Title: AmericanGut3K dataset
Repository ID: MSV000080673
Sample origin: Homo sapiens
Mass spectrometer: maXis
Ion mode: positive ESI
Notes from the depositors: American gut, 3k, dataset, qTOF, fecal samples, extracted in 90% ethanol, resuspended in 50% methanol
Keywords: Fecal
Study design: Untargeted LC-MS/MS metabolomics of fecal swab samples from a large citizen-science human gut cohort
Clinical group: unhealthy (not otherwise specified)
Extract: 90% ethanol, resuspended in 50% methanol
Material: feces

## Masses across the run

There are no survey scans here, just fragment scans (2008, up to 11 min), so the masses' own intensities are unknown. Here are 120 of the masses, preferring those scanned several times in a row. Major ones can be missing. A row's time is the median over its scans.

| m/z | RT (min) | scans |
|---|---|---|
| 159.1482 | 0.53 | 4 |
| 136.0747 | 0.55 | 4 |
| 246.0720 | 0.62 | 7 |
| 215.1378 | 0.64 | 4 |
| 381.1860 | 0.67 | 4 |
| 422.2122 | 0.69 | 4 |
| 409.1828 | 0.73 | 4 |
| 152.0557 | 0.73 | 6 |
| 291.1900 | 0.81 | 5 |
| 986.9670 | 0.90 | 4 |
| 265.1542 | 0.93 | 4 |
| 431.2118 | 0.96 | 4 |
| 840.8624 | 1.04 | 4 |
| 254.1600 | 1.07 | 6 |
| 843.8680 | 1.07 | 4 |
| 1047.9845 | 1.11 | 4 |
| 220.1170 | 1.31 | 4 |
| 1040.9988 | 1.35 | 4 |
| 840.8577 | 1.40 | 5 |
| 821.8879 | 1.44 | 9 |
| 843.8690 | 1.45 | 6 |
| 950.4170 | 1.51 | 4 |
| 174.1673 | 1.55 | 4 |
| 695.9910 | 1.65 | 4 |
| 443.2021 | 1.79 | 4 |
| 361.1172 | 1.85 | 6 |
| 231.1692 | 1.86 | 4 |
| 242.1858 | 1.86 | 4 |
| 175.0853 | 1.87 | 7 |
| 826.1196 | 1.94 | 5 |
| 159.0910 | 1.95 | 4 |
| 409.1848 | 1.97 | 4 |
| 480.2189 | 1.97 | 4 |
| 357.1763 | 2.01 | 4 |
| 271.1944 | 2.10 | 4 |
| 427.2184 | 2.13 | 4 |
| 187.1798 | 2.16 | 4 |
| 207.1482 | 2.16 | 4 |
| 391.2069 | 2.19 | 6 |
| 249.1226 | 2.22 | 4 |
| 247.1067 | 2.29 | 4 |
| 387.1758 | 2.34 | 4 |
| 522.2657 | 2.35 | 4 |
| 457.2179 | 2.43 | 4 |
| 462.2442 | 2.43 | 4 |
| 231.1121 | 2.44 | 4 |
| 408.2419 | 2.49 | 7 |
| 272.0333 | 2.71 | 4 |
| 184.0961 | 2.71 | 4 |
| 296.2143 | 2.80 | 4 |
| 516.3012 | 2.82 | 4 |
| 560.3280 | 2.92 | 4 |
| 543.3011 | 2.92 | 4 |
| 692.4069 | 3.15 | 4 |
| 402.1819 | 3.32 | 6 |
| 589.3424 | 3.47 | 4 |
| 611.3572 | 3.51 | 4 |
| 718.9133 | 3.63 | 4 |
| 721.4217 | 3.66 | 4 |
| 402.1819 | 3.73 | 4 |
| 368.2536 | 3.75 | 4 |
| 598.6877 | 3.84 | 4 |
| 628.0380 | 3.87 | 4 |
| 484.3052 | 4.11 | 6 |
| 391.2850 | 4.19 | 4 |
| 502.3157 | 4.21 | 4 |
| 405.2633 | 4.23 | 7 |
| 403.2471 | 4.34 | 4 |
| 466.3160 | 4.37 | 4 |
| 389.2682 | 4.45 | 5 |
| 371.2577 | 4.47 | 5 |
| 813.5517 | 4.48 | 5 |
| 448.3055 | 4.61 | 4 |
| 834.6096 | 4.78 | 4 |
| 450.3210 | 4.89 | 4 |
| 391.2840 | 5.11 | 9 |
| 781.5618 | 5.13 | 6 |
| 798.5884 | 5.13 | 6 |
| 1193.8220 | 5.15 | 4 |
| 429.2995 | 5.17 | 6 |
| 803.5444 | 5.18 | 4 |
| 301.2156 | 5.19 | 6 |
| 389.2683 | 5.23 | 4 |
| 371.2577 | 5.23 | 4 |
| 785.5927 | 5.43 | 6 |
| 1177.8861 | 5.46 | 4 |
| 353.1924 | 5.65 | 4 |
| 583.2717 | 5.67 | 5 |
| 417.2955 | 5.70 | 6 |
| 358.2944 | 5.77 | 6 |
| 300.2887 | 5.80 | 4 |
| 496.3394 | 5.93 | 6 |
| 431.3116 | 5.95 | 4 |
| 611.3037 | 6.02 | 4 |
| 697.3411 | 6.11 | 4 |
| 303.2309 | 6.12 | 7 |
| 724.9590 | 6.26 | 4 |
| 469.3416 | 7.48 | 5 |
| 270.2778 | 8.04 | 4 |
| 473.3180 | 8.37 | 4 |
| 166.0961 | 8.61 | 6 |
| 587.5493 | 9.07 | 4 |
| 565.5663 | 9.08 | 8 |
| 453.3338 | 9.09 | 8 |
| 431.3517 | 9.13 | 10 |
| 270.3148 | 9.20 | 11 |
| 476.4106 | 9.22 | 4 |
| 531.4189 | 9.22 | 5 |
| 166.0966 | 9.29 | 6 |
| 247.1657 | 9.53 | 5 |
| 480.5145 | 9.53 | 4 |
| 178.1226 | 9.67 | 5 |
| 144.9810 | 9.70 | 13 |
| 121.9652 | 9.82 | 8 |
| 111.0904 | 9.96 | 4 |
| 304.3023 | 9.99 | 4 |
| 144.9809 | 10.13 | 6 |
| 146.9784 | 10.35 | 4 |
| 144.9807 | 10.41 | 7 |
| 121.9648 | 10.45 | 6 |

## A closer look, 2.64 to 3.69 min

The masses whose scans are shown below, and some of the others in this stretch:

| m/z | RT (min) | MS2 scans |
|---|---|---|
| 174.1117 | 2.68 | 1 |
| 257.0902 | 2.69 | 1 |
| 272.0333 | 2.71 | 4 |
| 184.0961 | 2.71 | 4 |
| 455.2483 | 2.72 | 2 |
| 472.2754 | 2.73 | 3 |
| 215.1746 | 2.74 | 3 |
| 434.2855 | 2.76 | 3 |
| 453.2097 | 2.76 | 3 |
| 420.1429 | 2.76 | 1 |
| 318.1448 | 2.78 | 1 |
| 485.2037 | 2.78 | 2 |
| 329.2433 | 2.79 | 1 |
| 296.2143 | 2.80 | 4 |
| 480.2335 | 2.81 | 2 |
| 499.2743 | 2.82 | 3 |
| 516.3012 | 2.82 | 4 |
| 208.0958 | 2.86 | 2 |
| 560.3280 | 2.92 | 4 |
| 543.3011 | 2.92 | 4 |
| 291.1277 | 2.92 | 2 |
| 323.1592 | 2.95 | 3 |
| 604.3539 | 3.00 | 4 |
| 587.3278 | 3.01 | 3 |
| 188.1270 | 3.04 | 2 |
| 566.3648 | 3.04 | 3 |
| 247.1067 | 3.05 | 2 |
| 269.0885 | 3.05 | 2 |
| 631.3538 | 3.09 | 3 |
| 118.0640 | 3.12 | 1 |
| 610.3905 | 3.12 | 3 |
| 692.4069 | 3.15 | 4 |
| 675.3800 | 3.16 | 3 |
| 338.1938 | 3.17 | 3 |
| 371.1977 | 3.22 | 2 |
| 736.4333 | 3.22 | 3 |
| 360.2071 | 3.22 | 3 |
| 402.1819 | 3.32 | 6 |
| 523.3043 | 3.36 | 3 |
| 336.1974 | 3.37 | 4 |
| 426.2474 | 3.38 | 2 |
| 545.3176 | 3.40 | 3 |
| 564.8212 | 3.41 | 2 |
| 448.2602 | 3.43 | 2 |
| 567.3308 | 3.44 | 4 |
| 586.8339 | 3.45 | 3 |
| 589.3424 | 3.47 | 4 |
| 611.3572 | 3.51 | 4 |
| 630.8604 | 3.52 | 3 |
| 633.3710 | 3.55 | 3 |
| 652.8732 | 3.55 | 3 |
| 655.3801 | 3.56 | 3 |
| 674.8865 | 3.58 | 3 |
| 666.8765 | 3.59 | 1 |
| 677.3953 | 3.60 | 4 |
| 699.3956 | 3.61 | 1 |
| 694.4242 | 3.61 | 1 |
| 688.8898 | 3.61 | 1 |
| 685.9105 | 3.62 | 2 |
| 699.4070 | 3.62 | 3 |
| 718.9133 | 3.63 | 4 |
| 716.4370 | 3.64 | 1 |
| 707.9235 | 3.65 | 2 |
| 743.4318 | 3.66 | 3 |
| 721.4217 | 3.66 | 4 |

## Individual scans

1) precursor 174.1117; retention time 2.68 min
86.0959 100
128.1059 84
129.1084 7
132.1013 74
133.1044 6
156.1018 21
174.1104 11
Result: Ion formula C8H16NO3+; adduct and structure open. (p = 0.92). Class: Carboxylic acids and derivatives.
Annotated peaks:
  174.1104 = precursor
  156.1018 = C8H14NO2+ (H2O lost)
  132.1013 = C6H14NO2+ (C2H2O lost)
  128.1059 = C7H14NO+ (CH2O2 lost)
  86.0959 = C5H12N+ (C3H4O3 lost)
Ranked candidates for C8H15NO3 [M+H]+:
  N-acetyl-l-leucine, CC(=O)NC(CC(C)C)C(=O)O (18%)
  N-Acetyl-allo-isoleucine, CCC(C)C(NC(C)=O)C(=O)O (7%)
  not listed (75%)

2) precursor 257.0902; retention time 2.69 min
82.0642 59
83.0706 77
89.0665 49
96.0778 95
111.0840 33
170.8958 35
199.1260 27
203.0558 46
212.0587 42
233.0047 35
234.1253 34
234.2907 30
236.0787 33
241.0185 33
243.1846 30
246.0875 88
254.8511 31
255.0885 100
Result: Tentative composition C12H14N2NaO3+. This ion alone may not settle the call. Much of the strong signal is not assigned to this ion.

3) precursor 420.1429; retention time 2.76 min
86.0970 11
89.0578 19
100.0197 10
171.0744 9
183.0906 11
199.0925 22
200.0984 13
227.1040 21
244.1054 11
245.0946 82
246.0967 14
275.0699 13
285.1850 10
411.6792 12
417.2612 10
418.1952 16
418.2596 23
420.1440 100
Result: Small ions: 89.0578 C4H9O2+, 86.0970 C5H12N+. Possible markers: 89.0578 (polyethylene glycol unit).

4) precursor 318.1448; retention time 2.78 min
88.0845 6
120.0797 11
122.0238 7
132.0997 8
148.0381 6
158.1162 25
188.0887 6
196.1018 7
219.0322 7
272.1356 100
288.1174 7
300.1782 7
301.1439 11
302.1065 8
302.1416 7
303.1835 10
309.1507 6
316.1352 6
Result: Tentative composition C16H20N3O4+. (p = 0.55).
Annotated peaks:
  272.1356 = C15H18N3O2+ (CH2O2 lost)
  188.0887 = C8H14NO4+
  158.1162 = C8H16NO2+
  148.0381 = C8H6NO2+
  132.0997 = C6H14NO2+
  122.0238 = C6H4NO2+
  120.0797 = C8H10N+

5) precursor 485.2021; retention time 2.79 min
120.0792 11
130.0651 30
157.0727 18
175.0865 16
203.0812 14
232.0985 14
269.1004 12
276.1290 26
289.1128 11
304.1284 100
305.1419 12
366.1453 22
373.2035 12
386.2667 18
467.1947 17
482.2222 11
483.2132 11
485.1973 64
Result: Tentative formulas, best first: C22H34N2O8P+, score 0.13; C24H29N4O7+, score 0.09.

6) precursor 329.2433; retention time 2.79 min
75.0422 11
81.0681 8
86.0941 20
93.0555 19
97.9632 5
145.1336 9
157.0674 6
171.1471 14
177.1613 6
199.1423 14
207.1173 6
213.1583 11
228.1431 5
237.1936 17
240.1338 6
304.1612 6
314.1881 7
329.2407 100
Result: Small ions: 75.0422 C3H7O2+.

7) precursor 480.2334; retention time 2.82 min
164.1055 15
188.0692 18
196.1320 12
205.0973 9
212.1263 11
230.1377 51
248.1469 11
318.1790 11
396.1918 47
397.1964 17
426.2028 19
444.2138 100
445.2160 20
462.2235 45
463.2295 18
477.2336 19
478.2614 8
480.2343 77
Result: Likely formula C23H33N3O8 ([M+H]+, ion C23H34N3O8+). (p = 0.91). Class: Carboxylic acids and derivatives.
Annotated peaks:
  480.2343 = precursor
  462.2235 = C23H32N3O7+ (H2O lost)
  444.2138 = C23H30N3O6+ (2 H2O lost)
  426.2028 = C23H28N3O5+ (3 H2O lost)
  396.1918 = C22H26N3O4+
  318.1790 = C17H24N3O3+
  248.1469 = C11H22NO5+
  230.1377 = C11H20NO4+
  212.1263 = C11H18NO3+
  205.0973 = C11H13N2O2+
  196.1320 = C11H18NO2+
  188.0692 = C11H10NO2+
  164.1055 = C10H14NO+
Ranked candidates for C23H33N3O8 [M+H]+:
  CC(C)CC(NCC(=O)C(O)C(O)C(O)CO)C(=O)NC(Cc1c[nH]c2ccccc12)C(=O)O (in silico) (15%)
  CCC(C)C(NCC(=O)C(O)C(O)C(O)CO)C(=O)NC(Cc1c[nH]c2ccccc12)C(=O)O (in silico) (4%)
  not listed (81%)

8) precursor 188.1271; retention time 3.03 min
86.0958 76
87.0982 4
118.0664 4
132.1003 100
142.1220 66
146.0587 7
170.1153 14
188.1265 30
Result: Likely formula C9H17NO3 ([M+H]+, ion C9H18NO3+). (p = 0.94). Class: Carboxylic acids and derivatives.
Annotated peaks:
  188.1265 = precursor
  170.1153 = C9H16NO2+ (H2O lost)
  142.1220 = C8H16NO+ (CH2O2 lost)
  132.1003 = C6H14NO2+ (C3H4O lost)
  86.0958 = C5H12N+
Ranked candidates for C9H17NO3 [M+H]+:
  4-methyl-2-(propanoylamino)pentanoic acid, CCC(=O)NC(CC(C)C)C(=O)O (21%)
  not listed (79%)

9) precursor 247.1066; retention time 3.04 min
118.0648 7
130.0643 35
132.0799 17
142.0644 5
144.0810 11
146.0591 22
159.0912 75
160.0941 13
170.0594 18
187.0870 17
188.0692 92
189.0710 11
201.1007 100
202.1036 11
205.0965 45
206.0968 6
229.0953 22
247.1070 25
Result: C13H14N2O3, seen as [M+H]+. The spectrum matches N-Acetyltryptophan, CC(=O)NC(Cc1c[nH]c2ccccc12)C(=O)O (MSI level 2). Compound class: Organic acids and derivatives / Carboxylic acids and derivatives.
Annotated peaks:
  247.1070 = precursor
  229.0953 = C13H13N2O2+ (H2O lost)
  205.0965 = C11H13N2O2+ (C2H2O lost)
  201.1007 = C12H13N2O+ (CH2O2 lost)
  188.0692 = C11H10NO2+ (piece *C(Cc1c[nH]c2ccccc12)C(=O)O)
  187.0870 = C11H11N2O+ (C2H4O2 lost)
  170.0594 = C11H8NO+ (C2H7NO2 lost)
  159.0912 = C10H11N2+ tryptophan immonium
  146.0591 = C9H8NO+
  144.0810 = C10H10N+
  142.0644 = C10H8N+
  132.0799 = C9H10N+ (piece *Cc1c[nH]c2ccccc12)
  130.0643 = C9H8N+ indolylmethyl (quinolinium)
  118.0648 = C8H8N+ (piece *c1c[nH]c2ccccc12)

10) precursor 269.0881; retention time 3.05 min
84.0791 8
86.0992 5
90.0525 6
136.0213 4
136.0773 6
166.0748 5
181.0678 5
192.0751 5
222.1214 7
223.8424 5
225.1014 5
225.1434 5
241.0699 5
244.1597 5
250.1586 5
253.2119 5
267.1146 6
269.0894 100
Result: Comes out with scan 9, and the two masses fit one molecule, C13H14N2O3, as [M+H]+ there and [M+Na]+ here. The ion is then C13H14N2NaO3+.

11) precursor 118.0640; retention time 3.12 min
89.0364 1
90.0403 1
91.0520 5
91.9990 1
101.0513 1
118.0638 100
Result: Ion formula C8H8N+; adduct and structure open. (p = 0.92).
Annotated peaks:
  118.0638 = precursor
  91.0520 = C7H7+ (HCN lost)
  89.0364 = C7H5+ (CH3N lost)

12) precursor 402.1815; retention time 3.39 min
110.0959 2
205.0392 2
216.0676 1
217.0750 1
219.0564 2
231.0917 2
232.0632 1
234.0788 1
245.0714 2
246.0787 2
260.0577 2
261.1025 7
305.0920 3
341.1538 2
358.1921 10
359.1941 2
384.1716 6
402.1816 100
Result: C21H24FN3O4, [M+H]+: moxifloxacin or an isomer (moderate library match). COc1c(N2CC3CCCNC3C2)c(F)cc2c(=O)c(C(=O)O)cn(C3CC3)c12. Compound class: Quinolines and derivatives.
Annotated peaks:
  402.1816 = precursor
  384.1716 = C21H23FN3O3+ (H2O lost)
  358.1921 = C20H25FN3O2+ (CO2 lost)
  261.1025 = C14H14FN2O2+
  245.0714 = C13H10FN2O2+
  231.0917 = C13H12FN2O+
  219.0564 = C11H8FN2O2+
  110.0959 = C7H12N+

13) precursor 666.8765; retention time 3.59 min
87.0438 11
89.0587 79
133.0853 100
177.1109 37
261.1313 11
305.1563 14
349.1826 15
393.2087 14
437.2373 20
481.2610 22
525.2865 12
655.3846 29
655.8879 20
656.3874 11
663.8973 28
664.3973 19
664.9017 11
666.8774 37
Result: Small ions: 89.0587 C4H9O2+, 87.0438 C4H7O2+. Possible markers: 89.0587 (polyethylene glycol unit).

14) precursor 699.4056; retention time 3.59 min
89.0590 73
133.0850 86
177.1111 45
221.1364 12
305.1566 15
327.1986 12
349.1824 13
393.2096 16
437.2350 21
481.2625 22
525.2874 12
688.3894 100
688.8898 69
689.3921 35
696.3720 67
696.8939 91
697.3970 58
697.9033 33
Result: Tentative composition C40H59O10+. The call may need more than this one scan.

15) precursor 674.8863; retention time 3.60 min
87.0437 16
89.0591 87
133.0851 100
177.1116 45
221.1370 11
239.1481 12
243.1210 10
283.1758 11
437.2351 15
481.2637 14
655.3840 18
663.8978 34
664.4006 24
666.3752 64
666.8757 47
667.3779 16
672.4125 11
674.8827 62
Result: Small ions: 89.0591 C4H9O2+, 87.0437 C4H7O2+. Possible markers: 89.0591 (polyethylene glycol unit).

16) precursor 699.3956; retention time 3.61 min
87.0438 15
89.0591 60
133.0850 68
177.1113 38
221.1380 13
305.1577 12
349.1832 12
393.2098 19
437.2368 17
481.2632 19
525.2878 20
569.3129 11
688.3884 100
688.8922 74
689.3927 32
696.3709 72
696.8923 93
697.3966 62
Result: Small ions: 89.0591 C4H9O2+, 87.0438 C4H7O2+. Possible markers: 89.0591 (polyethylene glycol unit).

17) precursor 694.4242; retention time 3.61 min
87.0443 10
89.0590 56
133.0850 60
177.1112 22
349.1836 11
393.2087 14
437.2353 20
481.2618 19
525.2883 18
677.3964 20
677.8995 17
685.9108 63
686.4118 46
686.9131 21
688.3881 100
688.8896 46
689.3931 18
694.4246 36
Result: Tentative composition C30H64NO16+. This scan alone may not settle the call. Much of the strong signal is not assigned to this ion.

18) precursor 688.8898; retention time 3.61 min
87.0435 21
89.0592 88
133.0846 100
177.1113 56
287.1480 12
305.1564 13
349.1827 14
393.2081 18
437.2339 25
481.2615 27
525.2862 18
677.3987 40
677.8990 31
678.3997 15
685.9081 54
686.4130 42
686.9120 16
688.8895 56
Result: Small ions: 89.0592 C4H9O2+, 87.0435 C4H7O2+. Possible markers: 89.0592 (polyethylene glycol unit).

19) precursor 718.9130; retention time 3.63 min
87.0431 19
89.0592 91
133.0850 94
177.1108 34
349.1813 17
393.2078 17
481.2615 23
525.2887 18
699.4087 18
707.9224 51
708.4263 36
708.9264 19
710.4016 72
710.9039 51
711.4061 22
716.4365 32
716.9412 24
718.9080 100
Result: Small ions: 89.0592 C4H9O2+, 87.0431 C4H7O2+. Possible markers: 89.0592 (polyethylene glycol unit).

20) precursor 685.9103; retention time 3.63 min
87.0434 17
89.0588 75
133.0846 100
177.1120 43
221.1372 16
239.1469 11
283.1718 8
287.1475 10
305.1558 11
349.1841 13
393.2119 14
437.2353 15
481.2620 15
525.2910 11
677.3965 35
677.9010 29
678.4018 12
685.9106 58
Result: Small ions: 89.0588 C4H9O2+, 87.0434 C4H7O2+. Possible markers: 89.0588 (polyethylene glycol unit).

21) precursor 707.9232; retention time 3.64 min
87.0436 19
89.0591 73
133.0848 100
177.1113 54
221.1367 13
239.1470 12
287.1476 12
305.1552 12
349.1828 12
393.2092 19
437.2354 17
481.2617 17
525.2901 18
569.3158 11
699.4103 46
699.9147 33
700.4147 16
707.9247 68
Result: Small ions: 89.0591 C4H9O2+, 87.0436 C4H7O2+. Possible markers: 89.0591 (polyethylene glycol unit).

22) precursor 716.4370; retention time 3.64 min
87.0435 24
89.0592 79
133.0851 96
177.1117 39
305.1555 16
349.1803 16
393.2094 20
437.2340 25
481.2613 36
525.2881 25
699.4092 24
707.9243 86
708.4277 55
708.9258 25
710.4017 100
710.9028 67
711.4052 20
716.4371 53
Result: Precursor loses NH3 to 699.4092. Small ions: 89.0592 C4H9O2+, 87.0435 C4H7O2+. Possible markers: 89.0592 (polyethylene glycol unit).

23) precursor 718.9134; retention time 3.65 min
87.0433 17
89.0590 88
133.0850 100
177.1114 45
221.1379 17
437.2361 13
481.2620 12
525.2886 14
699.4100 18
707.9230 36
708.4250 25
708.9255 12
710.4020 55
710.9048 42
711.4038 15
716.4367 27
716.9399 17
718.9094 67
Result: Small ions: 89.0590 C4H9O2+, 87.0433 C4H7O2+. Possible markers: 89.0590 (polyethylene glycol unit).

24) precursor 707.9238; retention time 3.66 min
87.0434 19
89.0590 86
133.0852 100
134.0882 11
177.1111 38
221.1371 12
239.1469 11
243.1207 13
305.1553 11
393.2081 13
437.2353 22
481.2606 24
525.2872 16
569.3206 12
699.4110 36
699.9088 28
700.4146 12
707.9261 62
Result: Small ions: 89.0590 C4H9O2+, 87.0434 C4H7O2+. Possible markers: 89.0590 (polyethylene glycol unit).

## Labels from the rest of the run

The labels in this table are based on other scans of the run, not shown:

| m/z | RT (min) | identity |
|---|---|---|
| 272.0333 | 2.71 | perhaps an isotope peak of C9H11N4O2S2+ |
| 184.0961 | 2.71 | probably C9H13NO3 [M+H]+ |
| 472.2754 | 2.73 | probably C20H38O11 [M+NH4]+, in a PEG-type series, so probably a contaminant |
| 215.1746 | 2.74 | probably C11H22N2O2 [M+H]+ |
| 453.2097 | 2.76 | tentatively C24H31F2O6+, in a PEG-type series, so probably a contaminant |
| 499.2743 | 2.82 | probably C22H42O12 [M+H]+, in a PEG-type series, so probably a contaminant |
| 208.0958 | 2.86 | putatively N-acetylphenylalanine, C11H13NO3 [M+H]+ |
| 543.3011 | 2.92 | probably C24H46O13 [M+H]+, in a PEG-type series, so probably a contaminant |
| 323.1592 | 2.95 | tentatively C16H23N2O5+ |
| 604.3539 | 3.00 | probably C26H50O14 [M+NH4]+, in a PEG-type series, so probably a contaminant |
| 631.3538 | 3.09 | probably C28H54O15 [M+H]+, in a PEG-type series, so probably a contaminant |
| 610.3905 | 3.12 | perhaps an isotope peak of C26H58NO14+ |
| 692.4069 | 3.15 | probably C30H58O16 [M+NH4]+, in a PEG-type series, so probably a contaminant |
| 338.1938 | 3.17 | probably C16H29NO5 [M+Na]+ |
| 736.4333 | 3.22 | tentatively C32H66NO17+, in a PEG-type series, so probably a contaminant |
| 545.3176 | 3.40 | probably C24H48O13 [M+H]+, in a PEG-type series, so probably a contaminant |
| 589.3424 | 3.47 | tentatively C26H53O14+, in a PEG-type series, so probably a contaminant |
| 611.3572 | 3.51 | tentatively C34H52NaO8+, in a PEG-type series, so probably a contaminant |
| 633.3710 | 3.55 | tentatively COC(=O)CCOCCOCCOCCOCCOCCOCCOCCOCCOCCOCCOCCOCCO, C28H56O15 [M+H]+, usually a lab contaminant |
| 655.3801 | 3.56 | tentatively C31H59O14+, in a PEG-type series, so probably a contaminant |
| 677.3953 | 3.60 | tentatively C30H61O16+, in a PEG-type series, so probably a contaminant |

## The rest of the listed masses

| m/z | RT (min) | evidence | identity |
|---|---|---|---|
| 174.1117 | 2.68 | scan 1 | C8H16NO3+ |
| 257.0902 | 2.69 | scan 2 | tentatively C12H14N2NaO3+ (the spectrum may be mixed) |
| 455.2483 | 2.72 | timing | probably [M+H]+ of the molecule that gives 472.2754 (C20H38O11), in a PEG-type series, so probably a contaminant |
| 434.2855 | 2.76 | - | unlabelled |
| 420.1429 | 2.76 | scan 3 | unlabelled |
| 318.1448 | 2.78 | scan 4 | tentatively C16H20N3O4+ |
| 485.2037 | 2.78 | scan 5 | unlabelled |
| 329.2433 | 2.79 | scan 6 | unlabelled |
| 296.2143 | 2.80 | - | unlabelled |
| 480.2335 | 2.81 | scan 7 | probably C23H33N3O8 [M+H]+ |
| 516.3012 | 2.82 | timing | probably [M+NH4]+ of the molecule that gives 499.2743 (C22H42O12), in a PEG-type series, so probably a contaminant |
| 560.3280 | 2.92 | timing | probably [M+NH4]+ of the molecule that gives 543.3011 (C24H46O13), in a PEG-type series, so probably a contaminant |
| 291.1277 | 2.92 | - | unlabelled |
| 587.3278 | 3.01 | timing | probably [M+H]+ of the molecule that gives 604.3539 (C26H50O14), in a PEG-type series, so probably a contaminant |
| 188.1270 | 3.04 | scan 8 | probably C9H17NO3 [M+H]+ |
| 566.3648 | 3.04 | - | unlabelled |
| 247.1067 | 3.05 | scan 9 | putatively N-Acetyltryptophan, C13H14N2O3 [M+H]+ |
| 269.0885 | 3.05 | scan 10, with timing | probably [M+Na]+ of the molecule that gives 247.1067 (putatively N-Acetyltryptophan) |
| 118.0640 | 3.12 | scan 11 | C8H8N+ |
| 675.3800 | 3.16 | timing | probably [M+H]+ of the molecule that gives 692.4069 (C30H58O16), in a PEG-type series, so probably a contaminant |
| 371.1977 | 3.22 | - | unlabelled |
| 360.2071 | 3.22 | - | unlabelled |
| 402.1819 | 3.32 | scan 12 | tentatively moxifloxacin or an isomer, C21H24FN3O4 [M+H]+ |
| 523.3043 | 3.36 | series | probably a PEG-type polymer or detergent, in a series with steps of C2H4O |
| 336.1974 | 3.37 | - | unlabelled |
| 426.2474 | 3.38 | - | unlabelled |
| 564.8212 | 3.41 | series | probably a PEG-type polymer or detergent, in a series with steps of C2H4O |
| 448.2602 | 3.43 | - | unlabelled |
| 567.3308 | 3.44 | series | probably a PEG-type polymer or detergent, in a series with steps of C2H4O |
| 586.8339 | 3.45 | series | probably a PEG-type polymer or detergent, in a series with steps of C2H4O |
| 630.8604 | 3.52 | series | probably a PEG-type polymer or detergent, in a series with steps of C2H4O |
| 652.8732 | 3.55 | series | probably a PEG-type polymer or detergent, in a series with steps of C2H4O |
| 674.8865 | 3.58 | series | probably a PEG-type polymer or detergent, in a series with steps of C2H4O |
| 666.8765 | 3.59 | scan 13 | unlabelled |
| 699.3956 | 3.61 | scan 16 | unlabelled |
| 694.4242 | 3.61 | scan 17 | tentatively C30H64NO16+ (the spectrum may be mixed), in a PEG-type series, so probably a contaminant |
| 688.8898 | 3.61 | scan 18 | unlabelled |
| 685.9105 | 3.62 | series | probably a PEG-type polymer or detergent, in a series with steps of C2H4O |
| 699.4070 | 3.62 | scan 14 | tentatively C40H59O10+, in a PEG-type series, so probably a contaminant |
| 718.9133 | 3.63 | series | probably a PEG-type polymer or detergent, in a series with steps of C2H4O |
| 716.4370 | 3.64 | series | probably a PEG-type polymer or detergent, in a series with steps of C2H4O |
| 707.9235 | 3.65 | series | probably a PEG-type polymer or detergent, in a series with steps of C2H4O |
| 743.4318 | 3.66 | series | probably a PEG-type polymer or detergent, in a series with steps of C2H4O |
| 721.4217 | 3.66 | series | probably a PEG-type polymer or detergent, in a series with steps of C2H4O |

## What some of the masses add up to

- At 2.73 min, 2 masses probably come from one molecule, C20H38O11, in a PEG-type series, so probably a contaminant: 472.2754 [M+NH4]+ and 455.2483 [M+H]+.
- At 2.82 min, 2 masses probably come from one molecule, C22H42O12, in a PEG-type series, so probably a contaminant: 499.2743 [M+H]+ and 516.3012 [M+NH4]+.
- At 2.92 min, 2 masses probably come from one molecule, C24H46O13, in a PEG-type series, so probably a contaminant: 543.3011 [M+H]+ and 560.3280 [M+NH4]+.
- At 3.00 min, 2 masses probably come from one molecule, C26H50O14, in a PEG-type series, so probably a contaminant: 604.3539 [M+NH4]+ and 587.3278 [M+H]+.
- At 3.05 min, 2 masses probably come from one molecule, putatively N-Acetyltryptophan (C13H14N2O3): 247.1067 [M+H]+ and 269.0885 [M+Na]+.
- At 3.15 min, 2 masses probably come from one molecule, C30H58O16, in a PEG-type series, so probably a contaminant: 692.4069 [M+NH4]+ and 675.3800 [M+H]+.